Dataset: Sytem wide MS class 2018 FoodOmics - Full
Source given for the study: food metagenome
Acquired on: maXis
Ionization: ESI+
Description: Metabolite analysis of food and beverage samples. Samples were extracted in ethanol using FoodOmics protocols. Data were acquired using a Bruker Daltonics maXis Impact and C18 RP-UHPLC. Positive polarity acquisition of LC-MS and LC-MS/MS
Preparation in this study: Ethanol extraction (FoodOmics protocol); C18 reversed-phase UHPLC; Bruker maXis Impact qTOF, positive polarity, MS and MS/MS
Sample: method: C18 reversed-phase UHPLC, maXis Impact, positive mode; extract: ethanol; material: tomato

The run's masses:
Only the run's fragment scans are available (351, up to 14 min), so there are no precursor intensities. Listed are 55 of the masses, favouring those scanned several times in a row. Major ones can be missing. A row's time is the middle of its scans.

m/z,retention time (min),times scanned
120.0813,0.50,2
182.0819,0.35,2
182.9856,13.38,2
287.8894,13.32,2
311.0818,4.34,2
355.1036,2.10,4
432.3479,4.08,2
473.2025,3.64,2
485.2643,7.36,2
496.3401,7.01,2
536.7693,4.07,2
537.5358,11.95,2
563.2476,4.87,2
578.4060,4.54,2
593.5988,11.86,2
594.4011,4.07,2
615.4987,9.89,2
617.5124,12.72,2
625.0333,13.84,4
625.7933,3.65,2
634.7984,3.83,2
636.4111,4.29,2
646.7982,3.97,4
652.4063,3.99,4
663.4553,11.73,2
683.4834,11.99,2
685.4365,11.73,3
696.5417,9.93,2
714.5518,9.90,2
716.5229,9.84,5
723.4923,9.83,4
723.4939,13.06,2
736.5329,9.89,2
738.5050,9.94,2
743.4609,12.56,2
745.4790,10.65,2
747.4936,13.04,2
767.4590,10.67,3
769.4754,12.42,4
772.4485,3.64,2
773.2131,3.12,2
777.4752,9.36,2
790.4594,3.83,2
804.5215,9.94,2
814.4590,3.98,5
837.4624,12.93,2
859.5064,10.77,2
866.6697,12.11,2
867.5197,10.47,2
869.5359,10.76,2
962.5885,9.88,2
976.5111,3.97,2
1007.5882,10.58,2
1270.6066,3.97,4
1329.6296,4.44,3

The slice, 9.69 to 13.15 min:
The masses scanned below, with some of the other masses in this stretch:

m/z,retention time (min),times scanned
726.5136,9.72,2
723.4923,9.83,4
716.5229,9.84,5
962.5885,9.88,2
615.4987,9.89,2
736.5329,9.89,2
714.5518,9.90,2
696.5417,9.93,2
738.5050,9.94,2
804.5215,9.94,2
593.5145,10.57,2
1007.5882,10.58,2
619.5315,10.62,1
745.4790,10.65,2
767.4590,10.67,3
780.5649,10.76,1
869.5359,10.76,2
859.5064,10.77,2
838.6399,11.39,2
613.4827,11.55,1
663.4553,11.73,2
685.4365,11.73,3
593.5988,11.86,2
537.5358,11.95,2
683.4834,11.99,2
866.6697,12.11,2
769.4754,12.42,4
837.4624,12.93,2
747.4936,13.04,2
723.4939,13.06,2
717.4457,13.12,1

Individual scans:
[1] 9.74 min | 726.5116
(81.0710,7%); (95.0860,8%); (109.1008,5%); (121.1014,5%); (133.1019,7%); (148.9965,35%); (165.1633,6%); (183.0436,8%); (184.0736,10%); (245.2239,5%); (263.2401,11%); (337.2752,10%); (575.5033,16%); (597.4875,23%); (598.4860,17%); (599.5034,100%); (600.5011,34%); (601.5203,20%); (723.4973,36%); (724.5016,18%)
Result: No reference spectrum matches. No formula scored well. Small ions: 133.1019 C10H13+, 121.1014 C9H13+, 95.0860 C7H11+, 81.0710 C6H9+.

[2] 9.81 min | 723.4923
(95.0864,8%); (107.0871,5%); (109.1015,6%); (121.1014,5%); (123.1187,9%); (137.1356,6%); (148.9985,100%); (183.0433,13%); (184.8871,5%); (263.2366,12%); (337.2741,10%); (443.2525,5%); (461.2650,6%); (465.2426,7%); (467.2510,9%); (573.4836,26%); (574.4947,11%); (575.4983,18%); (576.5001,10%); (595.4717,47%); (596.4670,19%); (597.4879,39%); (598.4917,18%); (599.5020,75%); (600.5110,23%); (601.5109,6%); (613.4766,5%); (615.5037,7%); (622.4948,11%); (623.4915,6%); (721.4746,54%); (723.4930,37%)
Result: Best ion formula, uncertain: C39H73NaO8P+. This ion alone may not settle the call.
Annotated peaks:
  m/z 95.0864 C7H11+
  m/z 109.1015 C8H13+
  m/z 121.1014 C9H13+
  m/z 148.9985 C2H7NaO4P+
  m/z 443.2525 C21H41NaO6P+
  m/z 461.2650 C21H43NaO7P+
  m/z 599.5020 C37H68NaO4+
  m/z 613.4766 C37H67NaO3P+
  m/z 615.5037 C39H67O5+
  m/z 723.4930 precursor

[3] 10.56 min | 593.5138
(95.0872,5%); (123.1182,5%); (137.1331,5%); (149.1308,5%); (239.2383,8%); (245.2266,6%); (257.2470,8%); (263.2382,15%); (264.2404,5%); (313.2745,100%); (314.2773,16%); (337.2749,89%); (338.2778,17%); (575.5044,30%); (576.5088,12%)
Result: Best ion formula, uncertain: C37H69O5+.
Annotated peaks:
  m/z 123.1182 C9H15+
  m/z 137.1331 C10H17+
  m/z 239.2383 C16H31O+
  m/z 245.2266 C18H29+
  m/z 257.2470 C16H33O2+
  m/z 263.2382 C18H31O+
  m/z 313.2745 C19H37O3+
  m/z 337.2749 C21H37O3+
  m/z 575.5044 C37H67O4+ (H2O lost)

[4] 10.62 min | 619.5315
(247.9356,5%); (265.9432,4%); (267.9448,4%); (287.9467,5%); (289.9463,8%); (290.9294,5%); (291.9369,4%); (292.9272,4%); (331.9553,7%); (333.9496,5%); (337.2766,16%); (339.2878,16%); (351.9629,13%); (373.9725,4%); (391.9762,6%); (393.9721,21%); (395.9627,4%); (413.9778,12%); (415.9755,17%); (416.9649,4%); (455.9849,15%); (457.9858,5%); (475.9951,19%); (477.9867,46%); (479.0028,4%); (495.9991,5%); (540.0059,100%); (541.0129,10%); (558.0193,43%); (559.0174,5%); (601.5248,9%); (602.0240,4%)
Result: Best ion formula, uncertain: C39H71O5+. Much of the strong signal is not assigned to this ion.

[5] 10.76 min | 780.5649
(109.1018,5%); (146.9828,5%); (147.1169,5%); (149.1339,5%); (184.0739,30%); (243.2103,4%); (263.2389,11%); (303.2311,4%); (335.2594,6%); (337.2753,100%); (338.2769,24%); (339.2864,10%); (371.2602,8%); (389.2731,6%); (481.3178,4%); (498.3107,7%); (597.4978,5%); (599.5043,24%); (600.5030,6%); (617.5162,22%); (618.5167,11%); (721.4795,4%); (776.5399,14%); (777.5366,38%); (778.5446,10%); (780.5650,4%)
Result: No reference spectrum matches. No formula scored well. Losses from the precursor: C6H10O5 to 618.5167. Small ions: 109.1018 C8H13+.

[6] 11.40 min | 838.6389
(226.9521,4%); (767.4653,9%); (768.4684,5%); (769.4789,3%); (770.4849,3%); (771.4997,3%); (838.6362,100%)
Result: Composition C46H89NNaO10+; not identified further. This ion alone may not settle the call.

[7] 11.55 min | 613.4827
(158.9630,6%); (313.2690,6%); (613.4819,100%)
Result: Best ion formula, uncertain: C37H66NaO5+. This scan alone may not settle the call.

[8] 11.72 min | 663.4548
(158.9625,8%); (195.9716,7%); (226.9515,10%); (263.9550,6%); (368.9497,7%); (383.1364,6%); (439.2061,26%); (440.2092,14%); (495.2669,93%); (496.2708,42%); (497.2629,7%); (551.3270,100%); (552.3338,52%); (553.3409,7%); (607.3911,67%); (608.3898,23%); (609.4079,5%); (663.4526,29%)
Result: Best ion formula, uncertain: C42H64O4P+. This spectrum alone may not be enough to confirm it.

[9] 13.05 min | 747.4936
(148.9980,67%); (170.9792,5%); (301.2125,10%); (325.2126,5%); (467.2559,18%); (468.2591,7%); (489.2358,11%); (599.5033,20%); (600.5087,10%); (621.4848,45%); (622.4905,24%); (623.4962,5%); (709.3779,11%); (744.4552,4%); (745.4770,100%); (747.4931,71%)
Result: Composition C41H73NaO8P+; not identified further.
Annotated peaks:
  m/z 148.9980 C2H7NaO4P+
  m/z 747.4931 precursor

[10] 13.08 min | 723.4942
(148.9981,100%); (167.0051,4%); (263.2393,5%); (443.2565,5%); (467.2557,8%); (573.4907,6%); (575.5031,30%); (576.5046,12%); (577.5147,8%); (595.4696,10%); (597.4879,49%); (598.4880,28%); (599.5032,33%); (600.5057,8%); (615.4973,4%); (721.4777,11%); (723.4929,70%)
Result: [M+Na]+ of C39H73O8P; a weak lead is CCCCCC=CCC=CCCCCCCCC(=O)OCC(COP(=O)(O)OCC)OC(=O)CCCCCCCCCCCCCCC or something close to it.
Annotated peaks:
  m/z 148.9981 C2H7NaO4P+
  m/z 263.2393 C18H31O+
  m/z 467.2557 C23H41NaO6P+
  m/z 599.5032 C37H68NaO4+
  m/z 723.4929 precursor

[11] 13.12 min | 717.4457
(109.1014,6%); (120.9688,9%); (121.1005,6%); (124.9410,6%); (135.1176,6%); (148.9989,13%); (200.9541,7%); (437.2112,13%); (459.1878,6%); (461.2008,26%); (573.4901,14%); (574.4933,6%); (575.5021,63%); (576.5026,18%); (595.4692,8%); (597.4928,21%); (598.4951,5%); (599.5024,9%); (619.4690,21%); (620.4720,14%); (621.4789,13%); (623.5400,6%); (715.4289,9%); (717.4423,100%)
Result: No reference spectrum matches. No formula scored well. Losses from the precursor: H3PO4 to 619.4690. Small ions: 135.1176 C10H15+, 109.1014 C8H13+.

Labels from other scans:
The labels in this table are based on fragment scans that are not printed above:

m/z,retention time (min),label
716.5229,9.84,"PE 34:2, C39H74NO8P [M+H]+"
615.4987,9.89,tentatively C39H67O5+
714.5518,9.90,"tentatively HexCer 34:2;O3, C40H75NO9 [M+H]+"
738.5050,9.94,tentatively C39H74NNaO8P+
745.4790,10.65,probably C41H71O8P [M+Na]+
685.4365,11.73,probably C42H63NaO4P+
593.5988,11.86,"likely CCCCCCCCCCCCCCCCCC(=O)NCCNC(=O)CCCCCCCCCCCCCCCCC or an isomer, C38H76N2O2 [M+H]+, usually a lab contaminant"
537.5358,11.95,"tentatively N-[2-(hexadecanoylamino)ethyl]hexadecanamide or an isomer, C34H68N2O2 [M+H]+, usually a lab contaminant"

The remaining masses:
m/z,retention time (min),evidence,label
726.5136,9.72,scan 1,unassigned
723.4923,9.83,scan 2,tentatively C39H73NaO8P+
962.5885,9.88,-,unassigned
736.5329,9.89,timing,probably [M+Na]+ of the molecule that gives 714.5518 (tentatively HexCer 34:2;O3)
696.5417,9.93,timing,probably [M+H-H2O]+ of the molecule that gives 714.5518 (tentatively HexCer 34:2;O3)
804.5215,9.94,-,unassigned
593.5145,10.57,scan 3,tentatively C37H69O5+
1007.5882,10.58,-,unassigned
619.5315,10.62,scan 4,tentatively C39H71O5+ (the spectrum may be mixed)
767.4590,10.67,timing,probably [M+2Na-H]+ of the molecule that gives 745.4790 (C41H71O8P)
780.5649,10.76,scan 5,unassigned
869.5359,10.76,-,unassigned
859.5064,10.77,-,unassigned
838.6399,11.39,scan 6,probably C46H89NNaO10+
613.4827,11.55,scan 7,tentatively C37H66NaO5+
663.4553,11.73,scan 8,tentatively C42H64O4P+
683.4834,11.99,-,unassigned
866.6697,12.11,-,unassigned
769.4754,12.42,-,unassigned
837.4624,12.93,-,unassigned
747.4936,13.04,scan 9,C41H73NaO8P+
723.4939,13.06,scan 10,"tentatively CCCCCC=CCC=CCCCCCCCC(=O)OCC(COP(=O)(O)OCC)OC(=O)CCCCCCCCCCCCCCC or an isomer, C39H73O8P [M+Na]+"
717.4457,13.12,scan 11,unassigned

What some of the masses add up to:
- At 9.90 min, 3 masses probably come from one molecule, tentatively HexCer 34:2;O3 (C40H75NO9): 714.5518 [M+H]+, 736.5329 [M+Na]+ and 696.5417 [M+H-H2O]+.
- At 10.65 min, 2 masses probably come from one molecule, C41H71O8P: 745.4790 [M+Na]+ and 767.4590 [M+2Na-H]+.